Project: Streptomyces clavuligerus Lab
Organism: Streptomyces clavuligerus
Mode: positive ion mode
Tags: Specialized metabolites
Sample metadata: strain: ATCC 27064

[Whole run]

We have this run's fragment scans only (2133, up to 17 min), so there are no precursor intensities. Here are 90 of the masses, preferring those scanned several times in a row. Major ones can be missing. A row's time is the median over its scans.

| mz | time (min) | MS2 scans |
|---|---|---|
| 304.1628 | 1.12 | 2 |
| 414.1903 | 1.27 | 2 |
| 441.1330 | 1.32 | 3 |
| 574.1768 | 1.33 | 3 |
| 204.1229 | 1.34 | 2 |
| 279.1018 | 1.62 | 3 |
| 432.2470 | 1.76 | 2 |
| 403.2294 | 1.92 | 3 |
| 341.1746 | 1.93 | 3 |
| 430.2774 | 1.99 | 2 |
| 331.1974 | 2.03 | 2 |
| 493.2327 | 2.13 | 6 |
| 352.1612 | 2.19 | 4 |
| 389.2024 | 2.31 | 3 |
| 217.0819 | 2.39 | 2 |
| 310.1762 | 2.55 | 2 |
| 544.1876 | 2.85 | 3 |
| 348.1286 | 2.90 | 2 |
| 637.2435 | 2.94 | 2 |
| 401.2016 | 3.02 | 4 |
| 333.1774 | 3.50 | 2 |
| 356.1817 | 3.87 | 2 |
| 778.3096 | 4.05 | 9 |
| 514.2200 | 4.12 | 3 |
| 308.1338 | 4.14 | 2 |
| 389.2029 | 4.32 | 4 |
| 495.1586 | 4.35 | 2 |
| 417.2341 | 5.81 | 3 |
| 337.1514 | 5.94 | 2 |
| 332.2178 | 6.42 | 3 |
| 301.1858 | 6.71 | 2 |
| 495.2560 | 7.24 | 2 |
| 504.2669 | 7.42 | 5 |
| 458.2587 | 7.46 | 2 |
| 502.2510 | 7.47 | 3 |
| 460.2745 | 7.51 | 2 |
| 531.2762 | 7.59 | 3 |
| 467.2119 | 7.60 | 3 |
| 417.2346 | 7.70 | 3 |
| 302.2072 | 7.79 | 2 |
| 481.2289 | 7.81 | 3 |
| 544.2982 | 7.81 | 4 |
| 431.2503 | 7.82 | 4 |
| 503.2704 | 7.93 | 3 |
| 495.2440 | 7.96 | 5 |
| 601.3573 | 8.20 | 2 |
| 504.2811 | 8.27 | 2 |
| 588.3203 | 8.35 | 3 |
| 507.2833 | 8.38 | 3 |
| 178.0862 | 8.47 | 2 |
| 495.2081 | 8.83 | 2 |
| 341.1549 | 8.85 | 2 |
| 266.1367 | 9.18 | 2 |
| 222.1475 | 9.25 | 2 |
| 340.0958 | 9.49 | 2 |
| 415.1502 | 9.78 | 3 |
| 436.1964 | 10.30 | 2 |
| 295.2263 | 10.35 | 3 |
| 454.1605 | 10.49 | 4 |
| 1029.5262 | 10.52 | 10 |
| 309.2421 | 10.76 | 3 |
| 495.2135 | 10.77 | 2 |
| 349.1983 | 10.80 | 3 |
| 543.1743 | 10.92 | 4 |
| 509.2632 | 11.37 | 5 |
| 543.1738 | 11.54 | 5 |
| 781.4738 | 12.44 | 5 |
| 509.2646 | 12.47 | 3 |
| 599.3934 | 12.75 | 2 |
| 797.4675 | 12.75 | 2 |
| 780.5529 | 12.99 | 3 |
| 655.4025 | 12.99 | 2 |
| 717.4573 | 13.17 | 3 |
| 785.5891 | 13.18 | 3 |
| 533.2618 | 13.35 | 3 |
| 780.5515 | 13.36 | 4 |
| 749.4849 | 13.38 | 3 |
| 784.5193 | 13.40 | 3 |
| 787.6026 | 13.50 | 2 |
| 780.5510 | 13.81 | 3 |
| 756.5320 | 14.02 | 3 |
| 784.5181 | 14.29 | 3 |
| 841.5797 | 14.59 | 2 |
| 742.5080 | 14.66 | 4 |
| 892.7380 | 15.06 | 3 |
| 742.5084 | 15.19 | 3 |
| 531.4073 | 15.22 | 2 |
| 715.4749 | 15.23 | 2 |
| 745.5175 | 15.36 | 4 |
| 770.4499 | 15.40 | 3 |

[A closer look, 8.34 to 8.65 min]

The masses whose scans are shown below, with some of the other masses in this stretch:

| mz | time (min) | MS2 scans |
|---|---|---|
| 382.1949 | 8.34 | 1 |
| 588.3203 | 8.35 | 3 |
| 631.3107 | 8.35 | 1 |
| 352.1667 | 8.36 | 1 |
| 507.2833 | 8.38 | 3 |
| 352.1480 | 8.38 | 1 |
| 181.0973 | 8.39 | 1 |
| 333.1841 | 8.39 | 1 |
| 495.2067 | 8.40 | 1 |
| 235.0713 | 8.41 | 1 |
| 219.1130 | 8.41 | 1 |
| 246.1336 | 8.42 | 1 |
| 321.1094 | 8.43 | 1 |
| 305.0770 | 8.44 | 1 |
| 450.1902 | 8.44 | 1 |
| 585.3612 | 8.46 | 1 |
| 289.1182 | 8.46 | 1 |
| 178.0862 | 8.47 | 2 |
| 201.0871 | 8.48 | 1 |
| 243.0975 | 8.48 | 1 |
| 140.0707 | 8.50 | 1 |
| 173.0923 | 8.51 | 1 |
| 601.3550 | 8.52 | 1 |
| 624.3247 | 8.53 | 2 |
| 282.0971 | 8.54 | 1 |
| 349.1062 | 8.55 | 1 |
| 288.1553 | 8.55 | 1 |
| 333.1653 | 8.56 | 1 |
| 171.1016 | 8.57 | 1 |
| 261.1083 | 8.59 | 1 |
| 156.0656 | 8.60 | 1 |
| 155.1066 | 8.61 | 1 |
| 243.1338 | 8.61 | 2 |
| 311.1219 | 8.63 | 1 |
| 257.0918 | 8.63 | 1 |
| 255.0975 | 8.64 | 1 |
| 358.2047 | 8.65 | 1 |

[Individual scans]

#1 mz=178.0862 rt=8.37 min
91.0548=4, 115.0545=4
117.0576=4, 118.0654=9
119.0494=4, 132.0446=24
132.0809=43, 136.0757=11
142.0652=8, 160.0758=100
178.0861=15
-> The ion is C10H12NO2+. (p = 1.00).
Fragment ions: 91.0548 = C7H7+; 115.0545 = C9H7+; 118.0654 = C8H8N+; 119.0494 = C8H7O+; 132.0446 = C8H6NO+; 132.0809 = C9H10N+; 136.0757 = C8H10NO+; 142.0652 = C10H8N+; 160.0758 = C10H10NO+; 178.0861 = C10H12NO2+ precursor

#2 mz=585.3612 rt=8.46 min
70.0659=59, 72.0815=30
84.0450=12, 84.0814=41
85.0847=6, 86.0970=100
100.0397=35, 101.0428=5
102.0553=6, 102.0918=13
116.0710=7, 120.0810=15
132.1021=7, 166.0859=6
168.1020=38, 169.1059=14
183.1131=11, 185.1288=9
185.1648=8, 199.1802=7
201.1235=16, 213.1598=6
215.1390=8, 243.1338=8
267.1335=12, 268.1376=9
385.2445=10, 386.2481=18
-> Likely dehydroxynocardamine, O=C1CCC(O)=NCCCCCN=C(O)CCC(O)=NCCCCCN(O)C(=O)CCC(O)=NCCCCCN1O (C27H48N6O8, [M+H]+). (p = 0.74).
Fragment ions: 70.0659 = C4H8N+; 72.0815 = C4H10N+; 84.0450 = C4H6NO+; 84.0814 = C5H10N+; 86.0970 = C5H12N+; 100.0397 = C4H6NO2+; 102.0553 = C4H8NO2+; 102.0918 = C5H12NO+; 116.0710 = C5H10NO2+; 120.0810 = C8H10N+; 132.1021 = C6H14NO2+; 166.0859 = C9H12NO2+; 168.1020 = C9H14NO2+; 183.1131 = C9H15N2O2+; 185.1288 = C9H17N2O2+; 185.1648 = C10H21N2O+; 199.1802 = C11H23N2O+; 201.1235 = C9H17N2O3+; 213.1598 = C11H21N2O2+; 215.1390 = C10H19N2O3+; 243.1338 = C11H19N2O4+; 385.2445 = C18H33N4O5+
Chance of each structure for C27H48N6O8 [M+H]+: dehydroxynocardamine, O=C1CCC(O)=NCCCCCN=C(O)CCC(O)=NCCCCCN(O)C(=O)CCC(O)=NCCCCCN1O, p=0.74; O=C1CCC(=O)NCCCCCN(O)C(=O)CCC(=O)NCCCCCNC(=O)CCC(=O)N(O)CCCCCN1 (in silico), p=0.05; not listed, p=0.21

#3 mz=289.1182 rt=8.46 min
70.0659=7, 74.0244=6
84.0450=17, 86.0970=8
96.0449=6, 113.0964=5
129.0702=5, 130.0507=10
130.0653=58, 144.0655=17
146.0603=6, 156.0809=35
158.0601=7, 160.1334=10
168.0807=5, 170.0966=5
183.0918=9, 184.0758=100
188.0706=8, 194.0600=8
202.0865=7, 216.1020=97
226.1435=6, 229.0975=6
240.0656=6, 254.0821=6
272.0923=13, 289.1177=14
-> Best formula C15H16N2O4 as [M+H]+; not identified further.
Fragment ions: 70.0659 = C4H8N+; 74.0244 = C2H4NO2+; 84.0450 = C4H6NO+; 86.0970 = C5H12N+; 96.0449 = C5H6NO+; 113.0964 = C7H13O+; 129.0702 = C10H9+; 130.0507 = C5H8NO3+; 130.0653 = C9H8N+; 144.0655 = C6H10NO3+; 146.0603 = C9H8NO+; 156.0809 = C11H10N+; 158.0601 = C10H8NO+; 168.0807 = C12H10N+; 170.0966 = C12H12N+; 183.0918 = C12H11N2+; 184.0758 = C12H10NO+; 188.0706 = C11H10NO2+; 194.0600 = C13H8NO+; 202.0865 = C12H12NO2+; 216.1020 = C13H14NO2+; 229.0975 = C13H13N2O2+; 240.0656 = C14H10NO3+; 254.0821 = C15H12NO3+; 272.0923 = C15H14NO4+; 289.1177 = C15H17N2O4+ precursor

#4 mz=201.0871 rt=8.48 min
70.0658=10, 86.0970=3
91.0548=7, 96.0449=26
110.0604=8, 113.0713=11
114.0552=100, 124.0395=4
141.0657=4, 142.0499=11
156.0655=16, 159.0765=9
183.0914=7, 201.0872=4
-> The ion is C8H13N2O4+. (p = 0.99). Likely class: Carboxylic acids and derivatives.
Fragment ions: 70.0658 = C4H8N+; 91.0548 = C7H7+; 96.0449 = C5H6NO+; 110.0604 = C6H8NO+; 113.0713 = C5H9N2O+; 114.0552 = C5H8NO2+; 124.0395 = C6H6NO2+; 141.0657 = C6H9N2O2+; 142.0499 = C6H8NO3+; 156.0655 = C7H10NO3+; 159.0765 = C6H11N2O3+; 201.0872 = C8H13N2O4+ precursor

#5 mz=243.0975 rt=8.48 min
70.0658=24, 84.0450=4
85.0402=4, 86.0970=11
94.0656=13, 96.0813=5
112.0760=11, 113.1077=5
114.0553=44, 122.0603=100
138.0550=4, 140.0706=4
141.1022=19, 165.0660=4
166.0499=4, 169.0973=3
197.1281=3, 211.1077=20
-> The ion is C10H15N2O5+. (p = 0.99).
Fragment ions: 70.0658 = C4H8N+; 85.0402 = C3H5N2O+; 86.0970 = C5H12N+; 94.0656 = C6H8N+; 96.0813 = C6H10N+; 112.0760 = C6H10NO+; 113.1077 = C6H13N2+; 114.0553 = C5H8NO2+; 122.0603 = C7H8NO+; 138.0550 = C7H8NO2+; 141.1022 = C7H13N2O+

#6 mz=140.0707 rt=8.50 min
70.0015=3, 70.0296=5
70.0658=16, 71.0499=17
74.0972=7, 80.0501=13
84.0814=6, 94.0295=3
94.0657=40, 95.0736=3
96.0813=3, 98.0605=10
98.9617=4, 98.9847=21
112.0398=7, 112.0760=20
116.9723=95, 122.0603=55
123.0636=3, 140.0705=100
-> The ion is C7H10NO2+. (p = 1.00).
Fragment ions: 70.0296 = C3H4NO+; 70.0658 = C4H8N+; 71.0499 = C4H7O+; 80.0501 = C5H6N+; 84.0814 = C5H10N+; 94.0657 = C6H8N+; 98.0605 = C5H8NO+; 112.0398 = C5H6NO2+; 112.0760 = C6H10NO+; 122.0603 = C7H8NO+; 140.0705 = C7H10NO2+ precursor

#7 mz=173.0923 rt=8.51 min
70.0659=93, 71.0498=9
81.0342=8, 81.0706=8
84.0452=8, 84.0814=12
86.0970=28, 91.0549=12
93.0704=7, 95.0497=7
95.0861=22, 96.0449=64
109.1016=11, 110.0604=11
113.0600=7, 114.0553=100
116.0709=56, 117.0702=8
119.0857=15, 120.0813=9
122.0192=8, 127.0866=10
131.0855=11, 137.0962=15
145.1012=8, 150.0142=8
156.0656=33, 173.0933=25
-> Ion C7H13N2O3+, likely [M+H]+ of C7H12N2O3; structure open. (p = 0.85).
Fragment ions: 70.0659 = C4H8N+; 71.0498 = C4H7O+; 81.0342 = C5H5O+; 81.0706 = C6H9+; 84.0452 = C4H6NO+; 84.0814 = C5H10N+; 86.0970 = C5H12N+; 95.0497 = C6H7O+; 96.0449 = C5H6NO+; 110.0604 = C6H8NO+; 113.0600 = C6H9O2+; 114.0553 = C5H8NO2+; 116.0709 = C5H10NO2+; 127.0866 = C6H11N2O+; 156.0656 = C7H10NO3+; 173.0933 = C7H13N2O3+ precursor
Chance of each structure for C7H12N2O3 [M+H]+: Glycyl-L-proline, NCC(=O)N1CCCC1C(=O)O, p=0.17; 4-amino-4-oxo-2-(prop-2-enylamino)butanoic acid, C=CCNC(CC(N)=O)C(=O)O, p=0.04; CC(NC(=O)C=CCN)C(=O)O (in silico), p=0.03; not listed, p=0.76

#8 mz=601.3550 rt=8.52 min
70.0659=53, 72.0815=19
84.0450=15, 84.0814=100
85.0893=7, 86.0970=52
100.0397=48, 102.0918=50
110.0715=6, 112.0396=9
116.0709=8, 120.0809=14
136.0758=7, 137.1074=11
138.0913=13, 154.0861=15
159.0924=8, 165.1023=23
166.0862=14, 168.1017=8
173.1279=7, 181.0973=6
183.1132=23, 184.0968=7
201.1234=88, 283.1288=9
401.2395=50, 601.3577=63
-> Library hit: deferrioxamine E; C27H48N6O9; [M+H]+; O=C1CCC(=O)N(O)CCCCCNC(=O)CCC(=O)N(O)CCCCCNC(=O)CCC(=O)N(O)CCCCCN1. Belongs to Phenylpropanoids and polyketides / Macrolactams.
Fragment ions: 70.0659 = C4H8N+; 84.0450 = C4H6NO+; 84.0814 = C5H10N+; 86.0970 = C5H12N+; 100.0397 = C4H6NO2+; 102.0918 = C5H12NO+; 112.0396 = C5H6NO2+; 120.0809 = C8H10N+; 136.0758 = C8H10NO+; 137.1074 = C8H13N2+; 138.0913 = C8H12NO+; 154.0861 = C8H12NO2+; 165.1023 = C9H13N2O+; 166.0862 = C9H12NO2+; 168.1017 = C9H14NO2+; 183.1132 = C9H15N2O2+; 184.0968 = C9H14NO3+; 201.1234 = C9H17N2O3+; 283.1288 = C13H19N2O5+; 401.2395 = C18H33N4O6+; 601.3577 = C27H49N6O9+ precursor

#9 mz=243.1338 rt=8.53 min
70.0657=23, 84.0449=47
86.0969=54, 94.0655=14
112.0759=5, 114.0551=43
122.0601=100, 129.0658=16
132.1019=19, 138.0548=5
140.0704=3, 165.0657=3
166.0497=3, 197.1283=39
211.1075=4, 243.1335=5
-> The ion is C11H19N2O4+. (p = 0.99).
Fragment ions: 70.0657 = C4H8N+; 84.0449 = C4H6NO+; 86.0969 = C5H12N+; 94.0655 = C6H8N+; 112.0759 = C6H10NO+; 114.0551 = C5H8NO2+; 122.0601 = C7H8NO+; 129.0658 = C5H9N2O2+; 132.1019 = C6H14NO2+; 138.0548 = C7H8NO2+; 197.1283 = C10H17N2O2+; 243.1335 = C11H19N2O4+ precursor

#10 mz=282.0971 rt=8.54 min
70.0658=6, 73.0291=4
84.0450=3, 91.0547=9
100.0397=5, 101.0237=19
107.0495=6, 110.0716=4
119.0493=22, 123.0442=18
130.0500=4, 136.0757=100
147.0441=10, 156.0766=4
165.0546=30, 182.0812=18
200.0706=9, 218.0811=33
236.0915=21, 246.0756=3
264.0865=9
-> Likely O=C(O)CCC(=O)NC(Cc1ccc(O)cc1)C(=O)O (C13H15NO6, [M+H]+). (p = 0.74). Likely class: Carboxylic acids and derivatives.
Fragment ions: 70.0658 = C4H8N+; 91.0547 = C7H7+ benzyl/tropylium; 100.0397 = C4H6NO2+; 101.0237 = C4H5O3+ (piece *C(=O)CCC(=O)O); 107.0495 = C7H7O+ hydroxybenzyl; 119.0493 = C8H7O+; 123.0442 = C7H7O2+; 130.0500 = C5H8NO3+; 136.0757 = C8H10NO+ tyrosine immonium; 147.0441 = C9H7O2+; 165.0546 = C9H9O3+ (piece *C(Cc1ccc(O)cc1)C(=O)O); 182.0812 = C9H12NO3+ (piece *NC(Cc1ccc(O)cc1)C(=O)O); 200.0706 = C12H10NO2+; 218.0811 = C12H12NO3+; 236.0915 = C12H14NO4+; 264.0865 = C13H14NO5+
Chance of each structure for C13H15NO6 [M+H]+: O=C(O)CCC(=O)NC(Cc1ccc(O)cc1)C(=O)O, p=0.74; not listed, p=0.26

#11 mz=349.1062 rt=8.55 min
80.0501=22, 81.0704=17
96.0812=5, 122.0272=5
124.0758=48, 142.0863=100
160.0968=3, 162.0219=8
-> Tentative formulas, best first: C13H21N2O7S+ 0.75. The first would be C13H20N2O7S as [M+H]+. Under C13H21N2O7S+: fragments: 162.0219 C5H8NO3S+, 142.0863 C7H12NO2+, 124.0758 C7H10NO+, 122.0272 C3H8NO2S+, 96.0812 C6H10N+, 81.0704 C6H9+, 80.0501 C5H6N+.

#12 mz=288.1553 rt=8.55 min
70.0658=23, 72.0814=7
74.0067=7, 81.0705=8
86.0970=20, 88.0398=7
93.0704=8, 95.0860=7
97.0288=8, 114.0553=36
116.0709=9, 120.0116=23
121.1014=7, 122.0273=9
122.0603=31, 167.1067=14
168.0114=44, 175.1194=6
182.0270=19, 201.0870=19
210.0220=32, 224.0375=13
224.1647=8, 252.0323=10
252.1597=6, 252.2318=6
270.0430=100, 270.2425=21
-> Ion formula probably C12H22N3O5+. This spectrum alone may not be enough to confirm it. Some main peaks are unassigned, so the spectrum may be mixed.

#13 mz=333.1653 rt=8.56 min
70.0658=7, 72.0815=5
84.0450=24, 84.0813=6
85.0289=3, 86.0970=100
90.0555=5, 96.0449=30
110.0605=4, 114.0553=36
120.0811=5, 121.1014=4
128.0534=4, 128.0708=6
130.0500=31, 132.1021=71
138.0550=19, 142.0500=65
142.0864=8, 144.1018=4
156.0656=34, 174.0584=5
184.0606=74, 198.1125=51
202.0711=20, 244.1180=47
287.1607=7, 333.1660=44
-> Ion C14H25N2O7+, likely [M+H]+ of C14H24N2O7; structure open. (p = 0.98). Likely class: Carboxylic acids and derivatives.
Fragment ions: 70.0658 = C4H8N+; 72.0815 = C4H10N+; 84.0450 = C4H6NO+; 84.0813 = C5H10N+; 86.0970 = C5H12N+; 90.0555 = C3H8NO2+; 96.0449 = C5H6NO+; 114.0553 = C5H8NO2+; 120.0811 = C8H10N+; 128.0708 = C6H10NO2+; 130.0500 = C5H8NO3+; 132.1021 = C6H14NO2+; 138.0550 = C7H8NO2+; 142.0500 = C6H8NO3+; 142.0864 = C7H12NO2+; 144.1018 = C7H14NO2+; 156.0656 = C7H10NO3+; 184.0606 = C8H10NO4+; 198.1125 = C10H16NO3+; 202.0711 = C8H12NO5+; 244.1180 = C11H18NO5+; 287.1607 = C13H23N2O5+; 333.1660 = C14H25N2O7+ precursor

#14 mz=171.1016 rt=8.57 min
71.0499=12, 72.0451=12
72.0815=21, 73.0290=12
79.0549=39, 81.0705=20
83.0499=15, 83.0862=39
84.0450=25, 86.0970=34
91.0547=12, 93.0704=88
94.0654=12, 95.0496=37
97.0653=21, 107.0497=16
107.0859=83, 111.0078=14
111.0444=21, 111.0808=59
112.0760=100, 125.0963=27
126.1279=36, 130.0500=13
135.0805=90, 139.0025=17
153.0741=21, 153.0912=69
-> Mass differences fit H2O to 153.0912, 2 H2O to 135.0805, C2H4O2 to 111.0808, CH2O2 + H2O to 107.0859. By mass alone: 125.0963 C8H13O+, 112.0760 C6H10NO+, 111.0808 C7H11O+, 111.0444 C6H7O2+, 107.0859 C8H11+, 97.0653 C6H9O+, 95.0496 C6H7O+, 94.0654 C6H8N+, 93.0704 C7H9+, 83.0862 C6H11+, 81.0705 C6H9+, 79.0549 C6H7+, 73.0290 C3H5O2+.

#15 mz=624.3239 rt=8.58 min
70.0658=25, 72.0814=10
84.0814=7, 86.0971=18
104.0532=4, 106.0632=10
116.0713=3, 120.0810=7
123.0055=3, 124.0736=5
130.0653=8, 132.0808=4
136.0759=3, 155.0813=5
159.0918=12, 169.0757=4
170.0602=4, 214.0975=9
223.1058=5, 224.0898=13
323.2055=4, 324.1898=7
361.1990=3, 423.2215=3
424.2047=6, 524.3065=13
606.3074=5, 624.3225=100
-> [M+Na]+ of C27H47N5O10; a weak lead is O=C1CCC(=O)N(O)CCCCCNC(=O)CCC(=O)N(O)CCCCCOC(=O)CCC(=O)N(O)CCCCCN1 or something close to it. (p = 0.51).
Fragment ions: 70.0658 = C4H8N+; 72.0814 = C4H10N+; 84.0814 = C5H10N+; 86.0971 = C5H12N+; 106.0632 = C5H9NNa+; 116.0713 = C5H10NO2+; 120.0810 = C8H10N+; 123.0055 = C4H4NaO3+; 124.0736 = C5H11NNaO+; 130.0653 = C9H8N+; 132.0808 = C9H10N+; 136.0759 = C8H10NO+; 155.0813 = C7H11N2O2+; 159.0918 = C10H11N2+; 169.0757 = C11H9N2+; 170.0602 = C11H8NO+; 214.0975 = C12H12N3O+; 223.1058 = C9H16N2NaO3+; 224.0898 = C9H15NNaO4+; 323.2055 = C14H28N4NaO3+; 324.1898 = C14H27N3NaO4+; 361.1990 = C19H30NaO5+; 424.2047 = C15H30N5O9+; 524.3065 = C23H43N5NaO7+; 624.3225 = C27H47N5NaO10+ precursor
Chance of each structure for C27H47N5O10 [M+Na]+: O=C1CCC(=O)N(O)CCCCCNC(=O)CCC(=O)N(O)CCCCCOC(=O)CCC(=O)N(O)CCCCCN1, p=0.41; not listed, p=0.59

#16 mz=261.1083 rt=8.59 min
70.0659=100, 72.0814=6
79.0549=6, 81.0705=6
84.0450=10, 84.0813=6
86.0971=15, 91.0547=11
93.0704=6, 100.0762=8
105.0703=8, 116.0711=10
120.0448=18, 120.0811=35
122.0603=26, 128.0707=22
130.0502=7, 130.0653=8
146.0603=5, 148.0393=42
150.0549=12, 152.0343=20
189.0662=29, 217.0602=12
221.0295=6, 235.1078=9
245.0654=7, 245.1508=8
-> The ion is C10H17N2O6+. Another ion of the same compound would help confirm this. (p = 0.95).
Fragment ions: 70.0659 = C4H8N+; 72.0814 = C4H10N+; 79.0549 = C6H7+; 81.0705 = C6H9+; 84.0450 = C4H6NO+; 84.0813 = C5H10N+; 86.0971 = C5H12N+; 91.0547 = C7H7+; 93.0704 = C7H9+; 100.0762 = C5H10NO+; 105.0703 = C8H9+; 116.0711 = C5H10NO2+; 120.0448 = C7H6NO+; 120.0811 = C8H10N+; 122.0603 = C7H8NO+; 128.0707 = C6H10NO2+; 130.0502 = C5H8NO3+; 130.0653 = C9H8N+; 146.0603 = C9H8NO+; 148.0393 = C8H6NO2+; 150.0549 = C8H8NO2+; 152.0343 = C7H6NO3+; 189.0662 = C10H9N2O2+

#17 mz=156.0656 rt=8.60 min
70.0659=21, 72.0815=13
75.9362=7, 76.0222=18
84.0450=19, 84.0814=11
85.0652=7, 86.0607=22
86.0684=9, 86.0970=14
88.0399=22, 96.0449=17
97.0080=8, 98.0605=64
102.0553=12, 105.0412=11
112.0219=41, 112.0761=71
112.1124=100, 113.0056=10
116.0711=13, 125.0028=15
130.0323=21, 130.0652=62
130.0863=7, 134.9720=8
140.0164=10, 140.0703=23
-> Ion C7H10NO3+, likely [M+H]+ of C7H9NO3; structure open.

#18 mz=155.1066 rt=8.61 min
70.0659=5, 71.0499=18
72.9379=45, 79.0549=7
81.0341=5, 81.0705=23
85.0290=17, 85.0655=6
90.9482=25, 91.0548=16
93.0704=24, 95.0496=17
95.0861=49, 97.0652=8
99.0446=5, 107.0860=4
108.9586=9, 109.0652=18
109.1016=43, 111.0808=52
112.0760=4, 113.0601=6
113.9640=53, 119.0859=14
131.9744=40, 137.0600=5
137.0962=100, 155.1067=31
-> Ion C9H15O2+, likely [M+H]+ of C9H14O2; structure open. (p = 0.90).
Fragment ions: 71.0499 = C4H7O+; 79.0549 = C6H7+; 81.0341 = C5H5O+; 81.0705 = C6H9+; 85.0290 = C4H5O2+; 85.0655 = C5H9O+; 91.0548 = C7H7+; 93.0704 = C7H9+; 95.0496 = C6H7O+; 95.0861 = C7H11+; 97.0652 = C6H9O+; 99.0446 = C5H7O2+; 109.0652 = C7H9O+; 109.1016 = C8H13+; 111.0808 = C7H11O+; 113.0601 = C6H9O2+; 119.0859 = C9H11+; 137.0962 = C9H13O+; 155.1067 = C9H15O2+ precursor

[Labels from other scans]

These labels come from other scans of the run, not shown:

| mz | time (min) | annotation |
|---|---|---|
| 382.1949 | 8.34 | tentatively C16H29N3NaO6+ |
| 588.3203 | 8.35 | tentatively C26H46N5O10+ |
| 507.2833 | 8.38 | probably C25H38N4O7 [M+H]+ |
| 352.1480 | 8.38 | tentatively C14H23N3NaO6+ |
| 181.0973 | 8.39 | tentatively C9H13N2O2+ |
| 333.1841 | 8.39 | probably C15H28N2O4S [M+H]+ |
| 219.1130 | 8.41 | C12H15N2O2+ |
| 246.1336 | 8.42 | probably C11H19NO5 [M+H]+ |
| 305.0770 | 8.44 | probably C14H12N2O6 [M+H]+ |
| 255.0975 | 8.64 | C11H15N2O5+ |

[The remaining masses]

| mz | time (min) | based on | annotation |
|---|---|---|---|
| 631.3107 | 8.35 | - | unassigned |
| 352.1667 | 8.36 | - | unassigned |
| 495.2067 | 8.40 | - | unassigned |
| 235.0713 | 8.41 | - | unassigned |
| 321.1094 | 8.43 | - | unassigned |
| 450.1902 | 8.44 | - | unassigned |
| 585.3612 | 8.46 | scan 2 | likely dehydroxynocardamine, C27H48N6O8 [M+H]+ |
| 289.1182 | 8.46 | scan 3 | probably C15H16N2O4 [M+H]+ |
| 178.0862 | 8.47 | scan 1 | C10H12NO2+ |
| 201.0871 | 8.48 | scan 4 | C8H13N2O4+ |
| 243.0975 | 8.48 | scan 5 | C10H15N2O5+ |
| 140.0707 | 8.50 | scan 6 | C7H10NO2+ |
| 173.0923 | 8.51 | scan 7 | probably C7H12N2O3 [M+H]+ |
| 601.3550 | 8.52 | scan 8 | putatively deferrioxamine E, C27H48N6O9 [M+H]+ |
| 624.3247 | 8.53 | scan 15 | tentatively O=C1CCC(=O)N(O)CCCCCNC(=O)CCC(=O)N(O)CCCCCOC(=O)CCC(=O)N(O)CCCCCN1 or an isomer, C27H47N5O10 [M+Na]+ |
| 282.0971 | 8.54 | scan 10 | likely O=C(O)CCC(=O)NC(Cc1ccc(O)cc1)C(=O)O, C13H15NO6 [M+H]+ |
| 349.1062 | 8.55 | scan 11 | unassigned |
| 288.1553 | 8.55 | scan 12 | tentatively C12H22N3O5+ (the spectrum may be mixed) |
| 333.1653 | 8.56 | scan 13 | probably C14H24N2O7 [M+H]+ |
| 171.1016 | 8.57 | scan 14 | unassigned |
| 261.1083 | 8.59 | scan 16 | probably C10H17N2O6+ |
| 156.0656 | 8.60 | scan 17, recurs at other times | probably C7H9NO3 [M+H]+ (perhaps background, or a peak's tail) |
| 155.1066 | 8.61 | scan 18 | probably C9H14O2 [M+H]+ |
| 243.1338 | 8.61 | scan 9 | C11H19N2O4+ |
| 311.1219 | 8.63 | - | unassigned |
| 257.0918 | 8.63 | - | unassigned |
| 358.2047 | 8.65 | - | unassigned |